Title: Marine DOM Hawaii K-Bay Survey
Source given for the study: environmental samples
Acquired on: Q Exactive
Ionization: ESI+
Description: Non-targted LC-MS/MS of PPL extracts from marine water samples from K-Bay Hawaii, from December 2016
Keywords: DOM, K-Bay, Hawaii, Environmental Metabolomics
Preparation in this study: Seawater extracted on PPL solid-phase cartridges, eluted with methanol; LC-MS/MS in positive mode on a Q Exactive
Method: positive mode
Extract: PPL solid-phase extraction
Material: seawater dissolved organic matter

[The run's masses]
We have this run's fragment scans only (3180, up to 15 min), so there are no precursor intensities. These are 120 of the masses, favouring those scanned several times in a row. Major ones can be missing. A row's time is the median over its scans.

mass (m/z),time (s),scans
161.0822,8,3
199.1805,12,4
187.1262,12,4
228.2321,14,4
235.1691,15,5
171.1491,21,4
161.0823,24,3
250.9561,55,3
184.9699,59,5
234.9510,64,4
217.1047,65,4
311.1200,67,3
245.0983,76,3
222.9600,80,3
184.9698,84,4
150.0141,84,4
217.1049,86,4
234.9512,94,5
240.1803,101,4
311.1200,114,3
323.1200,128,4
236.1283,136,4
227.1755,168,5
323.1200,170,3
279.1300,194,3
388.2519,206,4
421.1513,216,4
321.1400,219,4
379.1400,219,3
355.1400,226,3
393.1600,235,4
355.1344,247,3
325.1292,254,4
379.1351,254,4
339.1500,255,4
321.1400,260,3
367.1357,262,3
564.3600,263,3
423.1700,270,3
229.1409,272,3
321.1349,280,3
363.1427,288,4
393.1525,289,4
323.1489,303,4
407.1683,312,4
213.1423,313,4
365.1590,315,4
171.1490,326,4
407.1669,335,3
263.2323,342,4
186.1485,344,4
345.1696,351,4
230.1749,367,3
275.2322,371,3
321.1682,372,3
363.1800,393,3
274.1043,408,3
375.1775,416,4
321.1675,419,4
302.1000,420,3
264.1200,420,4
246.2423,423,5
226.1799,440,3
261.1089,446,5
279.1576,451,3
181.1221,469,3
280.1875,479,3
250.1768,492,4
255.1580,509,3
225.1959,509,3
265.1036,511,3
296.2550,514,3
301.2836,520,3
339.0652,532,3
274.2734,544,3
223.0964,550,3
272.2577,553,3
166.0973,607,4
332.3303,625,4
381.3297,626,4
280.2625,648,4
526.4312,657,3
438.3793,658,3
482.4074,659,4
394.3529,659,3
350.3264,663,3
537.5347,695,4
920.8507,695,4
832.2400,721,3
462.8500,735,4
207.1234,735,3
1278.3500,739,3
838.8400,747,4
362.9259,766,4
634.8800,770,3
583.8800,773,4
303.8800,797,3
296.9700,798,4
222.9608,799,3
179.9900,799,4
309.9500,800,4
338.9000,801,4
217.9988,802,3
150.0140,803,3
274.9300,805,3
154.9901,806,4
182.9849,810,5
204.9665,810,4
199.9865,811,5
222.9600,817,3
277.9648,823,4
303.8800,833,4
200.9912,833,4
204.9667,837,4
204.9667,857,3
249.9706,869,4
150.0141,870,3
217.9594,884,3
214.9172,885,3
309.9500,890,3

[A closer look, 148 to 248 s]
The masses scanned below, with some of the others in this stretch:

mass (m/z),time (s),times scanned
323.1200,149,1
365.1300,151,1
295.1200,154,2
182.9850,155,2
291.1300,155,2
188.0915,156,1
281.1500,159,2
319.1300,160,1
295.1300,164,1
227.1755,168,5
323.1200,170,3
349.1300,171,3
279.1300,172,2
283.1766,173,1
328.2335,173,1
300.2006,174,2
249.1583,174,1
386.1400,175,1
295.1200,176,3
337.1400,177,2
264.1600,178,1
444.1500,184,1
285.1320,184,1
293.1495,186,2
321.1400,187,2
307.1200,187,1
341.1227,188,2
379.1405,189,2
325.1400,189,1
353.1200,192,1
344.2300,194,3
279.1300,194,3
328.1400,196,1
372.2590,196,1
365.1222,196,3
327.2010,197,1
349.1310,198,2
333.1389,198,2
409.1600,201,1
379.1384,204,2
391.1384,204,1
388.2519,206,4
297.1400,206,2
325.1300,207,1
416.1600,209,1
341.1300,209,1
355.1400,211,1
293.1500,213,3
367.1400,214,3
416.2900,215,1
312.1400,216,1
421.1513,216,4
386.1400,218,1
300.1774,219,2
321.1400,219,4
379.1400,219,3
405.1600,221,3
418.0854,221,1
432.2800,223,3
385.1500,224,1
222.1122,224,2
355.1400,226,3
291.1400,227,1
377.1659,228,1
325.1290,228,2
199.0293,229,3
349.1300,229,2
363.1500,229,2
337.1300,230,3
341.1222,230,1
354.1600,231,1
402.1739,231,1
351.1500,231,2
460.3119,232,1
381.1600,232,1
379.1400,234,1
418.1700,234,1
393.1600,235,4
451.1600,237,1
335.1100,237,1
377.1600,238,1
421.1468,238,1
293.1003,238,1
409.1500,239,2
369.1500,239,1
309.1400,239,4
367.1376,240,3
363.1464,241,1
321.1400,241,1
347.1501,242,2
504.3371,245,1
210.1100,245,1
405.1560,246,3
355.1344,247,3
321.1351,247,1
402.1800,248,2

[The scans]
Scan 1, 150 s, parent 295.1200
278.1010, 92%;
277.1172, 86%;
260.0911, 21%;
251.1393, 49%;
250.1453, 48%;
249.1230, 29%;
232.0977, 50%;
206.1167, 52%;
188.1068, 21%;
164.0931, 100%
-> Fragments with one fitting formula: 164.0931 C7H10N5+.

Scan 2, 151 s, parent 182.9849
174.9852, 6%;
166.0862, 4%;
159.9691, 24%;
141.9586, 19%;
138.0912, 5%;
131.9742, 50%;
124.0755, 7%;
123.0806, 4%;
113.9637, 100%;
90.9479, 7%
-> Likely inorganic or metal-containing ion.

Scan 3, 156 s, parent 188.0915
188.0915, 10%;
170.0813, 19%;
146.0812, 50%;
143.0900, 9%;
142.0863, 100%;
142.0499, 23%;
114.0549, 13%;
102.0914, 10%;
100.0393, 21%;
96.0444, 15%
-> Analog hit: Arecoline | COC(=O)C1=CCCN(C)C1 | [M+H]+ | delta +31.9898 | +O2. Formula C8H13NO4, [M+H]+. The formula is firmer than the structure.
Peaks:
188.0915 = C8H14NO4+ (precursor)
146.0812 = C6H12NO3+ loss of C2H2O
142.0863 = C7H12NO2+ loss of CH2O2
142.0499 = C6H8NO3+ loss of C2H6O
114.0549 = C5H8NO2+ loss of C3H6O2
100.0393 = C4H6NO2+ loss of C4H8O2

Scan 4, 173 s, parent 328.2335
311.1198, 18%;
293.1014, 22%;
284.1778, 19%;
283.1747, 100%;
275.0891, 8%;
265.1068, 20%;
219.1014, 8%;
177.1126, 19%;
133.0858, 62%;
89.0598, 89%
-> C14H34NO7+; most likely C14H30O7 as [M+NH4]+. No structure assigned.
Peaks:
283.1747 = C12H27O7+ loss of C2H7N
177.1126 = C8H17O4+
133.0858 = C6H13O3+
89.0598 = C4H9O2+

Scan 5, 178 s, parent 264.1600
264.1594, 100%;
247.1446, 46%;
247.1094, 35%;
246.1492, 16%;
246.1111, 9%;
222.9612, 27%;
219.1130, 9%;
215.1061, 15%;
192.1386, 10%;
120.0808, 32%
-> Tentative composition C15H22NO3+. The call may need more than this one scan.
Peaks:
264.1594 = C15H22NO3+ (precursor)
246.1492 = C15H20NO2+ loss of H2O
215.1061 = C14H15O2+
192.1386 = C12H18NO+ loss of C3H4O2
120.0808 = C8H10N+ loss of C7H12O3

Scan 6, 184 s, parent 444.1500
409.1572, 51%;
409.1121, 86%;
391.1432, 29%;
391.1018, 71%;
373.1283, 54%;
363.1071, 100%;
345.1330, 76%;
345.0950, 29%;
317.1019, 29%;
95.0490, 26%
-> The ion is C19H26NO11+.
Peaks:
409.1121 = C19H21O10+ loss of H2O + NH3
391.1018 = C19H19O9+ loss of 2 H2O + NH3
363.1071 = C18H19O8+
317.1019 = C17H17O6+
95.0490 = C6H7O+

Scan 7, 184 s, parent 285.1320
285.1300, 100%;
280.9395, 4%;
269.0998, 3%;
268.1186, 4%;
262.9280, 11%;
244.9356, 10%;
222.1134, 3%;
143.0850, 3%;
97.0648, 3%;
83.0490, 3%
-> Fragments with one fitting formula: 143.0850 C11H11+, 97.0648 C6H9O+.

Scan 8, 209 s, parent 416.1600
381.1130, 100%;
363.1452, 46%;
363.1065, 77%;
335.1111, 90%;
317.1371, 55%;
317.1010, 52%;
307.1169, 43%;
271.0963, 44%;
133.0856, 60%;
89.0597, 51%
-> Fragments with one fitting formula: 89.0597 C4H9O2+. Possible markers: 89.0597 (polyethylene glycol unit).

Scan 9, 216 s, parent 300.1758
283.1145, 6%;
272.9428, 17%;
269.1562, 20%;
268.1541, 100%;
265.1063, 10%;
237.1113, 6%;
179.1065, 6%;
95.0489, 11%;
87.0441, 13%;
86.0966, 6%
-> Fragments with one fitting formula: 87.0441 C4H7O2+, 86.0966 C5H12N+.

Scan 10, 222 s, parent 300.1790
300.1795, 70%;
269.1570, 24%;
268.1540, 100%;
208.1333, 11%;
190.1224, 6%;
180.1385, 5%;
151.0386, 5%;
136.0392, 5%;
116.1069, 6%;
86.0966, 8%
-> The ion is C15H26NO5+.
Peaks:
300.1795 = C15H26NO5+ (precursor)
268.1540 = C14H22NO4+ loss of CH4O
208.1333 = C12H18NO2+ loss of C3H8O3
190.1224 = C12H16NO+
180.1385 = C11H18NO+ loss of C4H8O4
151.0386 = C8H7O3+
136.0392 = C7H6NO2+
116.1069 = C6H14NO+ loss of C9H12O4
86.0966 = C5H12N+

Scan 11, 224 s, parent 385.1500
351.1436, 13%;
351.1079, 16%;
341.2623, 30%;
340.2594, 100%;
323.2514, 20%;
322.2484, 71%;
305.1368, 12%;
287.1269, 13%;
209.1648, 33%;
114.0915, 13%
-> Tentative composition C18H25O9+. Another ion of the same compound would help confirm this. Some main peaks are unassigned, so the spectrum may be mixed.

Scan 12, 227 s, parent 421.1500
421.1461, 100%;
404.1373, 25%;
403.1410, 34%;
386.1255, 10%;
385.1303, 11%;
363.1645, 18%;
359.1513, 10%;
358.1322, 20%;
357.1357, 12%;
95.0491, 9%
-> Mass differences fit H2O to 403.1410, 2 H2O to 385.1303, CH2O2 + H2O to 357.1357. Fragments with one fitting formula: 95.0491 C6H7O+.

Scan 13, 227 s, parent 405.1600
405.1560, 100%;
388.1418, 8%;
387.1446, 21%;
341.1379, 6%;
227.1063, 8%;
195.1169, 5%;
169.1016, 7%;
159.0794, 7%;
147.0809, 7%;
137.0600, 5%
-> Fragments with one fitting formula: 169.1016 C13H13+.

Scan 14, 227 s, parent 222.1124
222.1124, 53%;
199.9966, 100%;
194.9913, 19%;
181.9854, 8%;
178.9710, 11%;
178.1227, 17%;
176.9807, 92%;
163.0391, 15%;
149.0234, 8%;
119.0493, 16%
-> The ion is C12H16NO3+. A better scan would help confirm this. Some main peaks are unassigned, so the spectrum may be mixed.

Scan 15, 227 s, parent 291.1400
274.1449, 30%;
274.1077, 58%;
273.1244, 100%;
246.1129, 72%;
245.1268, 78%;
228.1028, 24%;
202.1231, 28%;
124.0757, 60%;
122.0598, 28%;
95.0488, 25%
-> No confident match or formula.

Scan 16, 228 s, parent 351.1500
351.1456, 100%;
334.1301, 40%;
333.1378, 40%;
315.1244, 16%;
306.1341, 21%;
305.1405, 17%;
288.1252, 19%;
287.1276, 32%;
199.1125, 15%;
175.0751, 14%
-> Unassigned.

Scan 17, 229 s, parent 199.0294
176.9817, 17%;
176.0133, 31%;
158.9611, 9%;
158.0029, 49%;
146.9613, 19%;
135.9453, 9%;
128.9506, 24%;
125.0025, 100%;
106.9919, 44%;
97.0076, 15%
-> Likely inorganic or metal-containing ion. A better scan would help confirm this.

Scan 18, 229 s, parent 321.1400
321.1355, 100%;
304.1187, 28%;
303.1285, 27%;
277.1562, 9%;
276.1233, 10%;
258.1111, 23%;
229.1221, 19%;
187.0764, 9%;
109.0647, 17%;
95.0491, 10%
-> Fragments with one fitting formula: 109.0647 C7H9O+, 95.0491 C6H7O+.

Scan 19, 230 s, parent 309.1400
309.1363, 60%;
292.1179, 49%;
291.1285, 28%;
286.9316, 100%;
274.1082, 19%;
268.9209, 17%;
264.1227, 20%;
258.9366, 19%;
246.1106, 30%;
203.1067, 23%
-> Unassigned.

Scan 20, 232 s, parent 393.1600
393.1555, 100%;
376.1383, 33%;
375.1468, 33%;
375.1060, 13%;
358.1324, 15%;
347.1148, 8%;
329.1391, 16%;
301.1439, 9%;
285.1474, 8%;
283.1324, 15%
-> Unknown.

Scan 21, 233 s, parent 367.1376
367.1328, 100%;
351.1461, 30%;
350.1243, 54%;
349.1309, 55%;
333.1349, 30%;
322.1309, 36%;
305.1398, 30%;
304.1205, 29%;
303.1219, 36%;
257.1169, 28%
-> Probably not a sample metabolite as such: calcium adduct ion, CaC15H28O6Na+.

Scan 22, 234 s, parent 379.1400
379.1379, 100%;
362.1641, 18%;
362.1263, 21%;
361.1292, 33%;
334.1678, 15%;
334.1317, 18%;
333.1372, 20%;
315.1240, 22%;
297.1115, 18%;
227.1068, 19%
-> Tentative composition C19H23O8+. A better scan would help confirm this.
Peaks:
379.1379 = C19H23O8+ (precursor)
361.1292 = C19H21O7+ loss of H2O
315.1240 = C18H19O5+ loss of CH2O2 + H2O
297.1115 = C18H17O4+
227.1068 = C15H15O2+ loss of C4H8O6

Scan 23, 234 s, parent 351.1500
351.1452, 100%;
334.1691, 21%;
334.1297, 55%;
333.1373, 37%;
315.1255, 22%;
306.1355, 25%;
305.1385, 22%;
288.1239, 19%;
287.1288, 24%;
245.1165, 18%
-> No annotation.

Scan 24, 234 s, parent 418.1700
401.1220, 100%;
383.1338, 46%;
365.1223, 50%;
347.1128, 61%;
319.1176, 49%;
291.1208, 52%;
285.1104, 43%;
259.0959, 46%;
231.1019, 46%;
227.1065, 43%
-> Tentative composition C18H28NO10+.
Peaks:
383.1338 = C18H23O9+ loss of H2O + NH3
365.1223 = C18H21O8+ loss of 2 H2O + NH3
347.1128 = C18H19O7+
319.1176 = C17H19O6+
259.0959 = C15H15O4+
227.1065 = C15H15O2+

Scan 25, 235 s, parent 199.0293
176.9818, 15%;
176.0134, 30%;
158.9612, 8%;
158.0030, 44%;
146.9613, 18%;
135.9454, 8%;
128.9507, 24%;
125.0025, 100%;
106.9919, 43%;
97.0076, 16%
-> Likely inorganic or metal-containing ion. A better scan would help confirm this.

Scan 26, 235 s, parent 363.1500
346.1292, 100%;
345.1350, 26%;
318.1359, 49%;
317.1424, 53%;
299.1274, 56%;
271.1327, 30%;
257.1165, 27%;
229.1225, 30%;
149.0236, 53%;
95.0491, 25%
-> Fragments with one fitting formula: 95.0491 C6H7O+.

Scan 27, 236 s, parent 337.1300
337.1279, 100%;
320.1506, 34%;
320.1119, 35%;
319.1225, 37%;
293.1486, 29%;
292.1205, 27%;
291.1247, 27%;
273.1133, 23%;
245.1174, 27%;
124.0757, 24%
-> Probably not a sample metabolite as such: calcium adduct ion, CaC14H23N3O4+.

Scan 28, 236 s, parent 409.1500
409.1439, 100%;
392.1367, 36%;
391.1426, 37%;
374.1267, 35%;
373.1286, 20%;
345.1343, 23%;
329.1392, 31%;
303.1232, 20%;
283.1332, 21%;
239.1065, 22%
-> Mass differences fit 2 H2O to 373.1286, CH2O2 + H2O to 345.1343.

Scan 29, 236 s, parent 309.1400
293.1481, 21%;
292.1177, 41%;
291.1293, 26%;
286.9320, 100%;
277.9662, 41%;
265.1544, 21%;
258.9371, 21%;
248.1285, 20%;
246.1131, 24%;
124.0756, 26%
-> Mass differences fit H2O to 291.1293.

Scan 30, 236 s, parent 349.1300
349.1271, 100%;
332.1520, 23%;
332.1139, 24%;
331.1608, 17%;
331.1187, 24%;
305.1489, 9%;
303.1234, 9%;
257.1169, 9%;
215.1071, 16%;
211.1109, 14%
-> Unassigned.

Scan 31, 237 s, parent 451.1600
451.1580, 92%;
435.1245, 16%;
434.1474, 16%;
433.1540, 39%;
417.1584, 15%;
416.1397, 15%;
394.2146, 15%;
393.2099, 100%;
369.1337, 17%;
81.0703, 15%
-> Tentative composition C22H27O10+. A better scan would help confirm this.

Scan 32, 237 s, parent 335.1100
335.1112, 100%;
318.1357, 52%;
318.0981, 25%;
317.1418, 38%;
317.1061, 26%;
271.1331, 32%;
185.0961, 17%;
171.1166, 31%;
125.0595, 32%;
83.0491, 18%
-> Tentative composition C15H20NaO7+. Another ion of the same compound would help confirm this.

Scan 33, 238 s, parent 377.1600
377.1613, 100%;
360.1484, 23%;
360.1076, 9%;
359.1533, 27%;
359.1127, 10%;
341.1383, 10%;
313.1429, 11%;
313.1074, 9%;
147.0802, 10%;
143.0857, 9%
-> Tentative composition C20H25O7+.
Peaks:
377.1613 = C20H25O7+ (precursor)
341.1383 = C20H21O5+ loss of 2 H2O
313.1429 = C19H21O4+ loss of CH2O2 + H2O
313.1074 = C18H17O5+
147.0802 = C10H11O+
143.0857 = C11H11+
Structure candidates for C20H24O7 [M+H]+, most likely first:
0.34 Ailanthone, C=C1C(O)C2(O)OCC34C(CC5C(C)=CC(=O)C(O)C5(C)C23)OC(=O)CC14
0.66 other

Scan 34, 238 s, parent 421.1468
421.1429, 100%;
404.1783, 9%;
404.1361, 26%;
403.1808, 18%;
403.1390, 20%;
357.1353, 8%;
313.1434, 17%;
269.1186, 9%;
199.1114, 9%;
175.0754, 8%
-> No confident match or formula.

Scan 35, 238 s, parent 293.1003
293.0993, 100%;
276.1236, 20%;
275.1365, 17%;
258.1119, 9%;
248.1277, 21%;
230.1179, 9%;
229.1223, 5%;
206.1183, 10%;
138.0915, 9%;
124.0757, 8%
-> Fragments with one fitting formula: 138.0915 C8H12NO+, 124.0757 C7H10NO+.

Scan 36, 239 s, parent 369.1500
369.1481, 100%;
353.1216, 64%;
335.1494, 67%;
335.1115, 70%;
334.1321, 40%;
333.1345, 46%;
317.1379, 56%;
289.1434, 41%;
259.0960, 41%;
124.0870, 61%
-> Likely metal adduct ion.

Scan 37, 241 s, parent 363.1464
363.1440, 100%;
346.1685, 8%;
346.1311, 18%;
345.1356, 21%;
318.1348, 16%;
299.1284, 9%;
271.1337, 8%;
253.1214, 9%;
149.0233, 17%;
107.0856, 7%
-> Mass differences fit H2O to 345.1356. Fragments with one fitting formula: 107.0856 C8H11+.

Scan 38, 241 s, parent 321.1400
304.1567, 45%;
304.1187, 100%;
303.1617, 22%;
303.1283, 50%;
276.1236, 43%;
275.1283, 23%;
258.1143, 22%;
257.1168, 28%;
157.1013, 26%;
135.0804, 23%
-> Fragments with one fitting formula: 157.1013 C12H13+.

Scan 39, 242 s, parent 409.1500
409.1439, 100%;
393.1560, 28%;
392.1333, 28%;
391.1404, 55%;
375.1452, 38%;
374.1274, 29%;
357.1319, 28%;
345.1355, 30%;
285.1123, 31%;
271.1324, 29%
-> Formula candidates: C20H25O9+ 0.53; C21H21N4O5+ 0.46. Top candidate: [M+H]+ of C20H24O9. If C20H25O9+: assigned product ions: 391.1404 C20H23O8+, 285.1123 C17H17O4+, 271.1324 C17H19O3+. Mass differences fit H2O to 391.1404, CH2O2 + H2O to 345.1355.

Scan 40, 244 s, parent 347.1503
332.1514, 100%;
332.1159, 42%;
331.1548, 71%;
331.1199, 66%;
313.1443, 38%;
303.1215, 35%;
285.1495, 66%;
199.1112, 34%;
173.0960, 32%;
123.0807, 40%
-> Tentative composition C19H23O6+. May be an in-source fragment.
Peaks:
303.1215 = C17H19O5+ loss of C2H4O
285.1495 = C18H21O3+ loss of CH2O3
199.1112 = C14H15O+ loss of C5H8O5
173.0960 = C12H13O+ loss of C7H10O5
123.0807 = C8H11O+

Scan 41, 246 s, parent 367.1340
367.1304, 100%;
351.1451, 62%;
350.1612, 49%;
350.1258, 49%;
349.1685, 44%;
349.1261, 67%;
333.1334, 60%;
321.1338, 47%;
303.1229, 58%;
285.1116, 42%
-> No annotation.

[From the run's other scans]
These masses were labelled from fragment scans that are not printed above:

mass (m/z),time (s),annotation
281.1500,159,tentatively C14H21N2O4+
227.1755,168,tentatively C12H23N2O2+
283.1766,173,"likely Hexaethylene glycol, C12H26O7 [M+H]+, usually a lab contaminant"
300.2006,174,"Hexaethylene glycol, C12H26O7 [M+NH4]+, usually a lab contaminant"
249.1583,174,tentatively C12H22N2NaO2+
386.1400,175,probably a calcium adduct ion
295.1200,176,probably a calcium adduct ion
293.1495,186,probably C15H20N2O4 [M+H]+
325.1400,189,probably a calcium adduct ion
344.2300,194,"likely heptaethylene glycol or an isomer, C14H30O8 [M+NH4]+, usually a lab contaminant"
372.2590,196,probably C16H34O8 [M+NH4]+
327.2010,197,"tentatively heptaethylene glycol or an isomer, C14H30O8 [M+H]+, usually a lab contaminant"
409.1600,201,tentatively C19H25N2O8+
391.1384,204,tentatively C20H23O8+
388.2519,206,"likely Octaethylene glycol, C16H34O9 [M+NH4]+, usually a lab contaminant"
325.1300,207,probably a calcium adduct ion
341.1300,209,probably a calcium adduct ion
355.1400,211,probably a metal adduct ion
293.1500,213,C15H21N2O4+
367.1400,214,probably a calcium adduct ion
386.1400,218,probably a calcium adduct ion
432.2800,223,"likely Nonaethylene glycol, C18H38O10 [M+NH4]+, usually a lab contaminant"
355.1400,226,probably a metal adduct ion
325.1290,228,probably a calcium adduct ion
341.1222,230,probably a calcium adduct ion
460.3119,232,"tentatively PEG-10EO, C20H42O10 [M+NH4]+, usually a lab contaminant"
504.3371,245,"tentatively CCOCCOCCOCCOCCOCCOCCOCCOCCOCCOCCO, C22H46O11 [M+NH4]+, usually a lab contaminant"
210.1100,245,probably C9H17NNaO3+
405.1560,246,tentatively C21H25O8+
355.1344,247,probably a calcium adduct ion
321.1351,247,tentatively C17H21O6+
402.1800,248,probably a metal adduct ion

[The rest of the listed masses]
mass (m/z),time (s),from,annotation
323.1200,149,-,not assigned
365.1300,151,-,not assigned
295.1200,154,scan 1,not assigned
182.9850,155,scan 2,probably an inorganic or metal-containing ion
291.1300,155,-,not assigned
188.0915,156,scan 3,probably C8H13NO4 [M+H]+
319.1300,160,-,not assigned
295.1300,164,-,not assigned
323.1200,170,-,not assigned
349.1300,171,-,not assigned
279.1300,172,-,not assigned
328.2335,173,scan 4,probably C14H30O7 [M+NH4]+
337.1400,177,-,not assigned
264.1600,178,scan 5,tentatively C15H22NO3+
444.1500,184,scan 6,C19H26NO11+
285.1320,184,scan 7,not assigned
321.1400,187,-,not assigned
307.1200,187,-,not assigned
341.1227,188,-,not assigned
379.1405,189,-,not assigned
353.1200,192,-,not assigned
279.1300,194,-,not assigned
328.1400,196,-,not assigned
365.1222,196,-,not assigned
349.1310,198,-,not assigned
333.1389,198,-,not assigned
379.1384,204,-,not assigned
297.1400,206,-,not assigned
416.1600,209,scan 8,not assigned
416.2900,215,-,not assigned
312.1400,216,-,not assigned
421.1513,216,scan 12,not assigned
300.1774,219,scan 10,C15H26NO5+
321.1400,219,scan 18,not assigned
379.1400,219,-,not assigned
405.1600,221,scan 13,not assigned
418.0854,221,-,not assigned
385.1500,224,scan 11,tentatively C18H25O9+ (the spectrum may be mixed)
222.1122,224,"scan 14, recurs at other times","probably C12H16NO3+ (the spectrum may be mixed) (perhaps background, or a peak's tail)"
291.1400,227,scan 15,not assigned
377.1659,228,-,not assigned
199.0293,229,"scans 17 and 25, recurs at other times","probably an inorganic or metal-containing ion (perhaps background, or a peak's tail)"
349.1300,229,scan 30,not assigned
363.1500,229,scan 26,not assigned
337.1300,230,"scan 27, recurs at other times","probably a calcium adduct ion (perhaps background, or a peak's tail)"
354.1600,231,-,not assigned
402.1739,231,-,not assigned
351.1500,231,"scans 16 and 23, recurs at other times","not assigned (perhaps background, or a peak's tail)"
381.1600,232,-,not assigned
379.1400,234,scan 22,tentatively C19H23O8+
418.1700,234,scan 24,tentatively C18H28NO10+
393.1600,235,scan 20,not assigned
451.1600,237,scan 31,tentatively C22H27O10+
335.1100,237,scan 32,tentatively C15H20NaO7+
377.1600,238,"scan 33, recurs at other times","tentatively C20H25O7+ (perhaps background, or a peak's tail)"
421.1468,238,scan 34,not assigned
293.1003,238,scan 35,not assigned
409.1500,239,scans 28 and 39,not assigned
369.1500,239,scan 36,probably a metal adduct ion
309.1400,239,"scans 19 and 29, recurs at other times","not assigned (perhaps background, or a peak's tail)"
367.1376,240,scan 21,probably a calcium adduct ion
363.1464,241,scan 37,not assigned
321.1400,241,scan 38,not assigned
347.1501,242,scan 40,tentatively C19H23O6+